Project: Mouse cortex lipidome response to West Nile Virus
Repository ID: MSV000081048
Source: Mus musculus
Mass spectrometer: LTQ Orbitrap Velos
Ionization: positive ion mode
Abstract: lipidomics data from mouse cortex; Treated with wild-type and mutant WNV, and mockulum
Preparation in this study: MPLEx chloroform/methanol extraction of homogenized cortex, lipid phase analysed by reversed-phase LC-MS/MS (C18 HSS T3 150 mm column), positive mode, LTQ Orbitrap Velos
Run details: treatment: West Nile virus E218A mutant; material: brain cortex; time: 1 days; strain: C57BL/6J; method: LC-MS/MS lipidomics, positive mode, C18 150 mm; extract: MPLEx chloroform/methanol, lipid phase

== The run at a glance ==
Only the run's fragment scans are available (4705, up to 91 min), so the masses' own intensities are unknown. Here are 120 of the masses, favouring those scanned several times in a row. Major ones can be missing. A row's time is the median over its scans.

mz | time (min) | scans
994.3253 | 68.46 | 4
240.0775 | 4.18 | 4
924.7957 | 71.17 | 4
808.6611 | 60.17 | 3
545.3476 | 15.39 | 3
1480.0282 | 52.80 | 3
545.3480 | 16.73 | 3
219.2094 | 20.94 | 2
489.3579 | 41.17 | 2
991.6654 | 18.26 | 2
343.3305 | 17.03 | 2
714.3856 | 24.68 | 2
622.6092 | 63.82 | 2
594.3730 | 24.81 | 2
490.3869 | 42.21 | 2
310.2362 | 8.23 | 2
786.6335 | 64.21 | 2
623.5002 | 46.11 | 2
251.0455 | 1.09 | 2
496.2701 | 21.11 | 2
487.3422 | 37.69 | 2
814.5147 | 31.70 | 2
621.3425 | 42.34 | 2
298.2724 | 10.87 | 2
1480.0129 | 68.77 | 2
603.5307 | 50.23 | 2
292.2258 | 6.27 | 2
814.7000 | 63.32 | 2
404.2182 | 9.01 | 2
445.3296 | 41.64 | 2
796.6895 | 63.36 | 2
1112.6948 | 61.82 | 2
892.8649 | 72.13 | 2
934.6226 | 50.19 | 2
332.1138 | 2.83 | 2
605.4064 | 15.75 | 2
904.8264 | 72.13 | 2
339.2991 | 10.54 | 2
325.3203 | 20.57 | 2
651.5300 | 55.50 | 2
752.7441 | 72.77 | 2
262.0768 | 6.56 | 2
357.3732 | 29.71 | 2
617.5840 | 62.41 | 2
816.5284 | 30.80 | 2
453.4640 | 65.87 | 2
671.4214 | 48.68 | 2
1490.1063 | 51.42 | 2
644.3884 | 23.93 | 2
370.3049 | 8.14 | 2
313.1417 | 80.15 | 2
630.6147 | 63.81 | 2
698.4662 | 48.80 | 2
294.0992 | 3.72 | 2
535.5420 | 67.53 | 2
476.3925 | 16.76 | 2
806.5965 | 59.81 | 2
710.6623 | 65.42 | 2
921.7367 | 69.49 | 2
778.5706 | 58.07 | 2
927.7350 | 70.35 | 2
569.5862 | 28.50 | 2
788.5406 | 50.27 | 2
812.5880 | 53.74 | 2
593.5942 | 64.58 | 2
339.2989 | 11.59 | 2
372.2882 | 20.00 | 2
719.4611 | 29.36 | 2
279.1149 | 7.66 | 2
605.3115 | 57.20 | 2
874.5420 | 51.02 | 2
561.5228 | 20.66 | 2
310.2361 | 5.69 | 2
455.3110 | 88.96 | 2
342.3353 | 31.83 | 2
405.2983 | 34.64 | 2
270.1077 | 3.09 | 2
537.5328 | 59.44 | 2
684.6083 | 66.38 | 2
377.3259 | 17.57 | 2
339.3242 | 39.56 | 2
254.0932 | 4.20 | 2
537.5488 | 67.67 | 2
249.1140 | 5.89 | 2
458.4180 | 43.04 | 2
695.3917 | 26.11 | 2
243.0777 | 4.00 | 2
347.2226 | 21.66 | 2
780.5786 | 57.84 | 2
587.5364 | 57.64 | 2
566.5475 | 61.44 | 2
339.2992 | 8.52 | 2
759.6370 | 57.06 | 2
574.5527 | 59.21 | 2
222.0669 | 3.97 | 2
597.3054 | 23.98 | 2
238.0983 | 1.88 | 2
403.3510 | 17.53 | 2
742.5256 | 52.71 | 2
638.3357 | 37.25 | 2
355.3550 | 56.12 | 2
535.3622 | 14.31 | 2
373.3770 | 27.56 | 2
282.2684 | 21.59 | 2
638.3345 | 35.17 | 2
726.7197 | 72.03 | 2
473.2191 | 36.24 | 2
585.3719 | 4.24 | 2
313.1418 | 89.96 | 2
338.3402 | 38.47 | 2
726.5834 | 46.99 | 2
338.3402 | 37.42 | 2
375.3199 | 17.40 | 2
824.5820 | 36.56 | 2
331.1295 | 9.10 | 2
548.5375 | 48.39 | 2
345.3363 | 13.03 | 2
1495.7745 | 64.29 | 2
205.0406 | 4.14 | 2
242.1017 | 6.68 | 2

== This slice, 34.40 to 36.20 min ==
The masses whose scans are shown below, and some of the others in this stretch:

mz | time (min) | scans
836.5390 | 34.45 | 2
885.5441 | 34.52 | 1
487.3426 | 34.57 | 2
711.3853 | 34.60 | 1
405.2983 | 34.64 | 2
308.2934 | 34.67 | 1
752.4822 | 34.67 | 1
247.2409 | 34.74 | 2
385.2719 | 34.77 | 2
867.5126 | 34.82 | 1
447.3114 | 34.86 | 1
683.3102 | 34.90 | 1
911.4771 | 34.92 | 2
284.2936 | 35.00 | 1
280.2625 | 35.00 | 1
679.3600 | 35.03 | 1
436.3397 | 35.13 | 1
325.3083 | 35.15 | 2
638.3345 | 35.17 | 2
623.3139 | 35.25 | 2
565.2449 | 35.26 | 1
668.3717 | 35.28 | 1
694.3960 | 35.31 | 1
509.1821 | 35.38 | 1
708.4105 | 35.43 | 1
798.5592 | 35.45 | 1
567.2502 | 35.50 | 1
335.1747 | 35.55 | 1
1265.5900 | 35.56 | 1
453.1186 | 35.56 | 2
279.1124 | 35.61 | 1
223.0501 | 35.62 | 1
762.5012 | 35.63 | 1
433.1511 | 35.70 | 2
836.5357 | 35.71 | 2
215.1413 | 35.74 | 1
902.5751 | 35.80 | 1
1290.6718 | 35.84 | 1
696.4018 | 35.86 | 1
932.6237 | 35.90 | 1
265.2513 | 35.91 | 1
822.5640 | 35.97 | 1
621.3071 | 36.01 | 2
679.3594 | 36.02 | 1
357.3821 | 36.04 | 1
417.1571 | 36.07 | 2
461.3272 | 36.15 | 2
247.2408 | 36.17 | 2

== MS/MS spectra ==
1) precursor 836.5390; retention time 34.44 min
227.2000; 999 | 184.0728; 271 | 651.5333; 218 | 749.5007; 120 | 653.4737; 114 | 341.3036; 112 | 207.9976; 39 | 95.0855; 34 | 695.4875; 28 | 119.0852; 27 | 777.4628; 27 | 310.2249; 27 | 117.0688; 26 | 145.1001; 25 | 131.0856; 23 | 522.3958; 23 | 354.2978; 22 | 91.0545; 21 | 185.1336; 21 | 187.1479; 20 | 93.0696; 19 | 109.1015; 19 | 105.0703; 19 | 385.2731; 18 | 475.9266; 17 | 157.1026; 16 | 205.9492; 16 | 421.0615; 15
C46H79NO10P+; most likely C46H78NO10P as [M+H]+. No structure assigned. Likely class: Glycerophospholipids.
Fragment ions:
- 341.3036 C21H41O3+
- 227.2000 C14H27O2+
- 184.0728 C5H15NO4P+

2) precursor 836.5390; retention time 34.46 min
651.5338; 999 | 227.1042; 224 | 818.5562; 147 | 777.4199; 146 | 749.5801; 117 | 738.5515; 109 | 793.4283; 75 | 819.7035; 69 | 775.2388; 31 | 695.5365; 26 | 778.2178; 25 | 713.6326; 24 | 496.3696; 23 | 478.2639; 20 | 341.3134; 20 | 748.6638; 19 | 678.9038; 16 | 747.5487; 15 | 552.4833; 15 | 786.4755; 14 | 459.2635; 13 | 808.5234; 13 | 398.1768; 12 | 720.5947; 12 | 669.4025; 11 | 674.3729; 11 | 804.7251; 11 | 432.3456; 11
[M+H]+ of PS 40:6, C46H78NO10P (rule-based lipid annotation). Only the total of carbons and double bonds is known.
Fragment ions:
- 651.5338 C43H71O4+ loss of C3H8NO6P
- 227.1042 C8H20O5P+

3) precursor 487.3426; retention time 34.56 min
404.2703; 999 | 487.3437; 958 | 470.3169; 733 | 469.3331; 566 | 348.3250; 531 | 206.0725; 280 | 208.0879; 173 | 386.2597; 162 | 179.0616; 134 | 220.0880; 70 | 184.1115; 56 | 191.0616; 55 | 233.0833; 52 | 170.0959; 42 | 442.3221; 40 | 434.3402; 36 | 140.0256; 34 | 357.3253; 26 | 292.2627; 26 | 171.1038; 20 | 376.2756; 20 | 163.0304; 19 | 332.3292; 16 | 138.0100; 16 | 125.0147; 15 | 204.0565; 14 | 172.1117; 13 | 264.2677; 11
Precursor loses NH3 to 470.3169, H2O to 469.3331. Tentative formulas, best first: C30H48ClN2O+ 0.53. Top candidate: [M+H]+ of C30H47ClN2O. Assuming C30H48ClN2O+: assigned ions: 470.3169 C30H45ClNO+, 469.3331 C30H46ClN2+, 442.3221 C29H45ClN+, 404.2703 C25H39ClNO+, 386.2597 C25H37ClN+, 348.3250 C23H42NO+, 233.0833 C13H14ClN2+, 220.0880 C13H15ClN+, 208.0879 C12H15ClN+, 206.0725 C12H13ClN+, 191.0616 C12H12Cl+, 184.1115 C13H14N+, 179.0616 C11H12Cl+, 170.0959 C12H12N+. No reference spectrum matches.

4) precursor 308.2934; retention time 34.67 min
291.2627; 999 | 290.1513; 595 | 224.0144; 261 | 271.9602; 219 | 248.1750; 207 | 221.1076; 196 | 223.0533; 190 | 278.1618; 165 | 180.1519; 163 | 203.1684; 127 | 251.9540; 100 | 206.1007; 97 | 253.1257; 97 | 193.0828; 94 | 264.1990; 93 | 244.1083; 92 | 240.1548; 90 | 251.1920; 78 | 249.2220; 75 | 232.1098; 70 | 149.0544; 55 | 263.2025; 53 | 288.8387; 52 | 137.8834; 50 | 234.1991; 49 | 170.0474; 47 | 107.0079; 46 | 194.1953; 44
Tentative composition C20H38NO+.

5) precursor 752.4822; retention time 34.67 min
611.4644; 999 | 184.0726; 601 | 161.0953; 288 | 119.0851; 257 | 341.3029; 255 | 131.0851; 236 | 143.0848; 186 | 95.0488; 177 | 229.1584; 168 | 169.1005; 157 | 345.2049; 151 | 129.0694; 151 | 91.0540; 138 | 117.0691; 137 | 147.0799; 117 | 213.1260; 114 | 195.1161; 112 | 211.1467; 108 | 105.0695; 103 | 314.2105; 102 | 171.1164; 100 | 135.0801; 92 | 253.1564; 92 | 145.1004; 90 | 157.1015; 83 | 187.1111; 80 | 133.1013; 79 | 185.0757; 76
The ion is C41H71NO9P+.
Fragment ions:
- 611.4644 C39H63O5+ loss of C2H8NO4P
- 345.2049 C21H29O4+
- 341.3029 C21H41O3+
- 314.2105 C20H28NO2+
- 253.1564 C11H26O4P+
- 229.1584 C16H21O+
- 213.1260 C15H17O+
- 211.1467 C16H19+
- 195.1161 C15H15+
- 187.1111 C13H15O+
- 184.0726 C5H15NO4P+
- 171.1164 C13H15+
- 169.1005 C13H13+
- 161.0953 C11H13O+
- 157.1015 C12H13+
- 147.0799 C10H11O+
- 145.1004 C11H13+
- 143.0848 C11H11+
- 135.0801 C9H11O+
- 133.1013 C10H13+
- 131.0851 C10H11+
- 129.0694 C10H9+
- 119.0851 C9H11+
- 117.0691 C9H9+
- 105.0695 C8H9+
- 95.0488 C6H7O+
- 91.0540 C7H7+

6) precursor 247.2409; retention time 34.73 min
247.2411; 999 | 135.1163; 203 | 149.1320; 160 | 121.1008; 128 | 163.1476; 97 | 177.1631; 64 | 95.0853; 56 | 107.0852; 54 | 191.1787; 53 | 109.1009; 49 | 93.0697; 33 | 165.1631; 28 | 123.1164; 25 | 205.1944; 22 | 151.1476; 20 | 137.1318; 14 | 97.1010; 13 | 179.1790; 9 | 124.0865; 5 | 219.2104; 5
The ion is C18H31+.
Fragment ions:
- 247.2411 C18H31+ precursor
- 205.1944 C15H25+ loss of C3H6
- 191.1787 C14H23+ loss of C4H8
- 179.1790 C13H23+ loss of C5H8
- 177.1631 C13H21+ loss of C5H10
- 165.1631 C12H21+ loss of C6H10
- 163.1476 C12H19+ loss of C6H12
- 151.1476 C11H19+ loss of C7H12
- 149.1320 C11H17+ loss of C7H14
- 137.1318 C10H17+ loss of C8H14
- 135.1163 C10H15+ loss of C8H16
- 123.1164 C9H15+ loss of C9H16
- 121.1008 C9H13+ loss of C9H18
- 109.1009 C8H13+ loss of C10H18
- 107.0852 C8H11+ loss of C10H20
- 97.1010 C7H13+ loss of C11H18
- 95.0853 C7H11+ loss of C11H20
- 93.0697 C7H9+ loss of C11H22

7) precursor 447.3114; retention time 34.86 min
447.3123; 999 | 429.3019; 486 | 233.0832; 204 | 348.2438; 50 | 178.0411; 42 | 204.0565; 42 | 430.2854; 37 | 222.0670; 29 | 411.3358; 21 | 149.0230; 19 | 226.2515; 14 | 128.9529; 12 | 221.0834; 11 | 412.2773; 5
Precursor loses H2O to 429.3019. Tentative formulas, best first: C27H44ClN2O+ 0.52. Top candidate: [M+H]+ of C27H43ClN2O. Assuming C27H44ClN2O+: fragments: 430.2854 C27H41ClNO+, 429.3019 C27H42ClN2+, 411.3358 C27H43N2O+, 348.2438 C22H35ClN+, 233.0832 C13H14ClN2+, 222.0670 C12H13ClNO+, 204.0565 C12H11ClN+, 178.0411 C10H9ClN+. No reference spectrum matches.

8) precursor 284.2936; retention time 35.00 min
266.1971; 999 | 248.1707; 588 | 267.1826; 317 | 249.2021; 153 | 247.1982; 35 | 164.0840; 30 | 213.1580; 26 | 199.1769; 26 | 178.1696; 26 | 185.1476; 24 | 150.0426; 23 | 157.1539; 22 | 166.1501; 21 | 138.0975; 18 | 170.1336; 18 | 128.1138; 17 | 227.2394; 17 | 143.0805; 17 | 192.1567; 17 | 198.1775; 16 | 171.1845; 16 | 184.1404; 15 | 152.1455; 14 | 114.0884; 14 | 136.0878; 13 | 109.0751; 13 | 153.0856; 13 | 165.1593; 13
Tentative composition C18H38NO+. Some main peaks are unassigned, so the spectrum may be mixed.

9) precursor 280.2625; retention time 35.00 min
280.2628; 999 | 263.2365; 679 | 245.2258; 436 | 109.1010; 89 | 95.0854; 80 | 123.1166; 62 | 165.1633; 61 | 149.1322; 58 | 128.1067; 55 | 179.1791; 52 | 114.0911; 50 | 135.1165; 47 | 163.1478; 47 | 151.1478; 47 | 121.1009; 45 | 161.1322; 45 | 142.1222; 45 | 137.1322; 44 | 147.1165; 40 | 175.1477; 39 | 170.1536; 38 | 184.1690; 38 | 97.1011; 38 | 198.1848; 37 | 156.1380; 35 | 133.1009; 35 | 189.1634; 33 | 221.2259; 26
The ion is C18H34NO+. Likely class: Fatty Acyls.
Fragment ions:
- 280.2628 C18H34NO+ precursor
- 263.2365 C18H31O+ loss of NH3
- 245.2258 C18H29+ loss of H2O + NH3
- 198.1848 C12H24NO+ loss of C6H10
- 184.1690 C11H22NO+ loss of C7H12
- 179.1791 C13H23+ loss of C5H11NO
- 170.1536 C10H20NO+ loss of C8H14
- 165.1633 C12H21+ loss of C6H13NO
- 163.1478 C12H19+ loss of C6H15NO
- 156.1380 C9H18NO+ loss of C9H16
- 151.1478 C11H19+ loss of C7H15NO
- 149.1322 C11H17+ loss of C7H17NO
- 147.1165 C11H15+
- 142.1222 C8H16NO+ loss of C10H18
- 137.1322 C10H17+ loss of C8H17NO
- 135.1165 C10H15+ loss of C8H19NO
- 133.1009 C10H13+
- 128.1067 C7H14NO+ loss of C11H20
- 123.1166 C9H15+ loss of C9H19NO
- 121.1009 C9H13+ loss of C9H21NO
- 114.0911 C6H12NO+ loss of C12H22
- 109.1010 C8H13+ loss of C10H21NO
- 97.1011 C7H13+ loss of C11H21NO
- 95.0854 C7H11+ loss of C11H23NO

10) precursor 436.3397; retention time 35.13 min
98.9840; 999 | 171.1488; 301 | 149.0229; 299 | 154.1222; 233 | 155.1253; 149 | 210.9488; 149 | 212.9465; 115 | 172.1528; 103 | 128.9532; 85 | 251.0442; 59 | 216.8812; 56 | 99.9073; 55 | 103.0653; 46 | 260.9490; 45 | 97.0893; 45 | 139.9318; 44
Fragments with one fitting formula: 171.1488 C9H19N2O+, 154.1222 C9H16NO+. No formula scored well. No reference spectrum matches.

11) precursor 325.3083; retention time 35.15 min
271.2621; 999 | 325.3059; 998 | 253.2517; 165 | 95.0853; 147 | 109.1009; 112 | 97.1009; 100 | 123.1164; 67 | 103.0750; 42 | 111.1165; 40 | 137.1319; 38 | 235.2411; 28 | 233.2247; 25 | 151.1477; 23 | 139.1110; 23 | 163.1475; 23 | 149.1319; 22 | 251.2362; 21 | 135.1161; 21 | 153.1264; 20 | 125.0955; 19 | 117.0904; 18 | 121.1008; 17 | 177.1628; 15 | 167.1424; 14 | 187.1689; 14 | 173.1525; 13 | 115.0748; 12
The ion is C21H41O2+.
Chance of each structure:
- cyclobutyl heptadecanoate, CCCCCCCCCCCCCCCCC(=O)OC1CCC1 as [M+H]+ (0.18)
- CCCCCCCCCCCCCCCCC(=O)OC(C)C(C)O as [M+H-H2O]+ (0.03)
- something else (0.79)
Fragment ions:
- 325.3059 C21H41O2+ precursor
- 271.2621 C17H35O2+ loss of C4H6
- 253.2517 C17H33O+ loss of C4H8O
- 123.1164 C9H15+
- 111.1165 C8H15+
- 109.1009 C8H13+
- 103.0750 C5H11O2+
- 97.1009 C7H13+
- 95.0853 C7H11+

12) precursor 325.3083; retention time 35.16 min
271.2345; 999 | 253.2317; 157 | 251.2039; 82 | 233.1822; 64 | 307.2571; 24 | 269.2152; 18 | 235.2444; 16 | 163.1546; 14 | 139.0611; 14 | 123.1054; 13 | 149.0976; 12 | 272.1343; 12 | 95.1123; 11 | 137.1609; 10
The ion is C21H41O2+. A better scan would help confirm this. Some main peaks are unassigned, so the spectrum may be mixed.

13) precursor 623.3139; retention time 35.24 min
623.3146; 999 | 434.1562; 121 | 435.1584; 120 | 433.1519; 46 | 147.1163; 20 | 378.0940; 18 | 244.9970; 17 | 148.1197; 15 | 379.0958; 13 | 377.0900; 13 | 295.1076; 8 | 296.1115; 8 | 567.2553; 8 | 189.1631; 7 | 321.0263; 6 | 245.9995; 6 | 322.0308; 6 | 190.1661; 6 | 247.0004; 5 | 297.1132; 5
Tentative composition C33H51O7P2+. What was isolated is the M+2 isotope of that ion.

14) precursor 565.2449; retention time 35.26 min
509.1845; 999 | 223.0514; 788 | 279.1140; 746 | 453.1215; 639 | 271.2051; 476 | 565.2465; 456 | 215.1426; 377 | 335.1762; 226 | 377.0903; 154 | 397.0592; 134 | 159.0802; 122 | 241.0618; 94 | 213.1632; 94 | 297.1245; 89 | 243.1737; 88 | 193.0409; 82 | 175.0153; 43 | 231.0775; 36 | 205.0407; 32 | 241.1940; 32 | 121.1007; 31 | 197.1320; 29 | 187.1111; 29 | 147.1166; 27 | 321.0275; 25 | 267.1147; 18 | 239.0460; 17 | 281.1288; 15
Tentative composition C29H43O7P2+.
Fragment ions:
- 565.2465 C29H43O7P2+ precursor
- 509.1845 C25H35O7P2+ loss of C4H8
- 453.1215 C21H27O7P2+ loss of C8H16
- 397.0592 C17H19O7P2+ loss of C12H24
- 377.0903 C15H23O7P2+ loss of C14H20
- 335.1762 C19H28O3P+
- 297.1245 C15H22O4P+
- 279.1140 C15H20O3P+
- 271.2051 C19H27O+
- 243.1737 C17H23O+
- 241.0618 C11H14O4P+
- 223.0514 C11H12O3P+
- 215.1426 C15H19O+
- 213.1632 C16H21+
- 175.0153 C6H8O4P+
- 159.0802 C11H11O+

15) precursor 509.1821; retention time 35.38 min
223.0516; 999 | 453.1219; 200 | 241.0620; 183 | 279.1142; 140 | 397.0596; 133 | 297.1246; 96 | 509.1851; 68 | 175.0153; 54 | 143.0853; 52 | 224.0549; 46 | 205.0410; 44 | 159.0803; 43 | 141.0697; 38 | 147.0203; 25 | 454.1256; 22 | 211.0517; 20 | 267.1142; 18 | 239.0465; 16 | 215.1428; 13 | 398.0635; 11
Reads as metal adduct ion.

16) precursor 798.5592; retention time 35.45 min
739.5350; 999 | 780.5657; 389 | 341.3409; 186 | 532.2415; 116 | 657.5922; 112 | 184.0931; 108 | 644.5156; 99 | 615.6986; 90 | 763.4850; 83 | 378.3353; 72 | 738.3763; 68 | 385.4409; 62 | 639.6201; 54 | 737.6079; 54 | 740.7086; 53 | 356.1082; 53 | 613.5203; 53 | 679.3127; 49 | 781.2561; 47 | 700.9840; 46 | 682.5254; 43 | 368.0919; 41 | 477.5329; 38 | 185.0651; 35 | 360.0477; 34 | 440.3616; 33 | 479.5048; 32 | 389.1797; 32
Tentative composition C44H81NO9P+. A better scan would help confirm this. Some main peaks are unassigned, so the spectrum may be mixed.

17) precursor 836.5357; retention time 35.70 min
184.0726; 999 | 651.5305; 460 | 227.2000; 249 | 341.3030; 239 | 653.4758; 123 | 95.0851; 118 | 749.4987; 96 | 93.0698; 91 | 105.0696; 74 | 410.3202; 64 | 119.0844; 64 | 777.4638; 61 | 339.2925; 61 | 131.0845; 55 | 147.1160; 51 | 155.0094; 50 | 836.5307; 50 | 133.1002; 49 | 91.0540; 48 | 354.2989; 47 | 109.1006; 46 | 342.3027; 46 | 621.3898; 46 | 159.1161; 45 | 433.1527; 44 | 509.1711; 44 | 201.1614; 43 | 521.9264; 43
PS 40:6, C46H78NO10P, [M+H]+; phosphatidylserine by its class-specific fragments.
Fragment ions:
- 621.3898 C35H58O7P+
- 354.2989 C21H40NO3+
- 341.3030 C21H41O3+
- 227.2000 C14H27O2+
- 159.1161 C12H15+
- 155.0094 C3H8O5P+
- 147.1160 C11H15+
- 133.1002 C10H13+
- 131.0845 C10H11+
- 119.0844 C9H11+
- 109.1006 C8H13+
- 105.0696 C8H9+
- 95.0851 C7H11+
- 93.0698 C7H9+
- 91.0540 C7H7+

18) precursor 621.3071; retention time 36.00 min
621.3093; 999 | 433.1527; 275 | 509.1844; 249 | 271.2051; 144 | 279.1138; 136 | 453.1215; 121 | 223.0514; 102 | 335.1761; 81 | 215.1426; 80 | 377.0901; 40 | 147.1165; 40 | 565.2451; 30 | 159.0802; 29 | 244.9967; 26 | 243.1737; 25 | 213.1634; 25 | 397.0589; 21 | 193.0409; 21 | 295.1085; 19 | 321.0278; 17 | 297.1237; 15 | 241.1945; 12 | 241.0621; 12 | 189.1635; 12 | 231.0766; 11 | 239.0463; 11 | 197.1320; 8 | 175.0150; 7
C33H51O7P2+; most likely C33H50O7P2 as [M+H]+. No structure assigned.
Fragment ions:
- 621.3093 C33H51O7P2+ precursor
- 565.2451 C29H43O7P2+ loss of C4H8
- 509.1844 C25H35O7P2+ loss of C8H16
- 453.1215 C21H27O7P2+ loss of C12H24
- 433.1527 C19H31O7P2+ loss of C14H20
- 397.0589 C17H19O7P2+
- 377.0901 C15H23O7P2+
- 335.1761 C19H28O3P+
- 321.0278 C11H15O7P2+
- 297.1237 C15H22O4P+
- 295.1085 C15H20O4P+
- 279.1138 C15H20O3P+
- 271.2051 C19H27O+
- 244.9967 C5H11O7P2+
- 243.1737 C17H23O+
- 241.1945 C18H25+
- 241.0621 C11H14O4P+
- 231.0766 C10H16O4P+
- 223.0514 C11H12O3P+
- 215.1426 C15H19O+
- 213.1634 C16H21+
- 189.1635 C14H21+
- 159.0802 C11H11O+
- 147.1165 C11H15+

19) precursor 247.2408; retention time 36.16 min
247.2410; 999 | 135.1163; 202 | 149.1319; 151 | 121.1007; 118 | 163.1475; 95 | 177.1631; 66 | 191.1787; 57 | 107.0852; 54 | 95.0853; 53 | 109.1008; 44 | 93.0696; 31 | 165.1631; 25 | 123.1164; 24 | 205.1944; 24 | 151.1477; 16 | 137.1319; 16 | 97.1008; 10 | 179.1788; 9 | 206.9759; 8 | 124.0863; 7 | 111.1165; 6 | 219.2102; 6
The ion is C18H31+.
Fragment ions:
- 247.2410 C18H31+ precursor
- 205.1944 C15H25+ loss of C3H6
- 191.1787 C14H23+ loss of C4H8
- 179.1788 C13H23+ loss of C5H8
- 177.1631 C13H21+ loss of C5H10
- 165.1631 C12H21+ loss of C6H10
- 163.1475 C12H19+ loss of C6H12
- 151.1477 C11H19+ loss of C7H12
- 149.1319 C11H17+ loss of C7H14
- 137.1319 C10H17+ loss of C8H14
- 135.1163 C10H15+ loss of C8H16
- 123.1164 C9H15+ loss of C9H16
- 121.1007 C9H13+ loss of C9H18
- 109.1008 C8H13+ loss of C10H18
- 107.0852 C8H11+ loss of C10H20
- 97.1008 C7H13+ loss of C11H18
- 95.0853 C7H11+ loss of C11H20
- 93.0696 C7H9+ loss of C11H22

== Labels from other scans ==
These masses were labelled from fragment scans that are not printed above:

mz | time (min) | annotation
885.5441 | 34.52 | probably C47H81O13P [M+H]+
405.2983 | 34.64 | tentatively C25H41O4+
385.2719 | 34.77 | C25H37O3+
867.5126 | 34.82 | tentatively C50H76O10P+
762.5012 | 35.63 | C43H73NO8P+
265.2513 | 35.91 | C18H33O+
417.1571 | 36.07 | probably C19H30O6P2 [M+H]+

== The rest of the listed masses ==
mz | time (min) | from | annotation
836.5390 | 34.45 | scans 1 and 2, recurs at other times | PS 40:6, C46H78NO10P [M+H]+ (perhaps background, or a peak's tail)
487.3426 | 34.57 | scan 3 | not assigned
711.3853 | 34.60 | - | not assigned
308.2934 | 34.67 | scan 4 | tentatively C20H38NO+
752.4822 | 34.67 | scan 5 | C41H71NO9P+
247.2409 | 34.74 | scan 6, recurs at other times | C18H31+ (perhaps background, or a peak's tail)
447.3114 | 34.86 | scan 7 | not assigned
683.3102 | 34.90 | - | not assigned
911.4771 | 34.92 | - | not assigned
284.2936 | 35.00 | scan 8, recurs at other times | tentatively C18H38NO+ (the spectrum may be mixed) (perhaps background, or a peak's tail)
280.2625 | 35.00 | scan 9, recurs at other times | C18H34NO+ (perhaps background, or a peak's tail)
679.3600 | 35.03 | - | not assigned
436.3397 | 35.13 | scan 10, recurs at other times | not assigned (perhaps background, or a peak's tail)
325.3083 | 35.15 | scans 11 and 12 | C21H41O2+
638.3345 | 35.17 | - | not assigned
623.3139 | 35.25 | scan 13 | perhaps an isotope peak of C33H51O7P2+
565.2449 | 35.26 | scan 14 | tentatively C29H43O7P2+
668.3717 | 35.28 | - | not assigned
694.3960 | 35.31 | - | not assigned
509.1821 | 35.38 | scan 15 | probably a metal adduct ion
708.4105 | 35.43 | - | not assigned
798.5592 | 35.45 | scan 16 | tentatively C44H81NO9P+ (the spectrum may be mixed)
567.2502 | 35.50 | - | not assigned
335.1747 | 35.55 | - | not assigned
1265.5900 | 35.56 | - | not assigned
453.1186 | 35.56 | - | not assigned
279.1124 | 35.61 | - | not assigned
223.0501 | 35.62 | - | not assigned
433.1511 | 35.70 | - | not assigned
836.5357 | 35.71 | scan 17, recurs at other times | PS 40:6, C46H78NO10P [M+H]+ (perhaps background, or a peak's tail)
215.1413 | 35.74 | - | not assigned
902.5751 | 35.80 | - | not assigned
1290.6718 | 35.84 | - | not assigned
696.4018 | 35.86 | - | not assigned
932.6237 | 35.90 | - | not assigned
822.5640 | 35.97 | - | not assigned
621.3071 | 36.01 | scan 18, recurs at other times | probably C33H50O7P2 [M+H]+ (perhaps background, or a peak's tail)
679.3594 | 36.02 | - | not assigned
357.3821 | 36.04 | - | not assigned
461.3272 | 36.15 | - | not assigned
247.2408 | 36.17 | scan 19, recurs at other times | C18H31+ (perhaps background, or a peak's tail)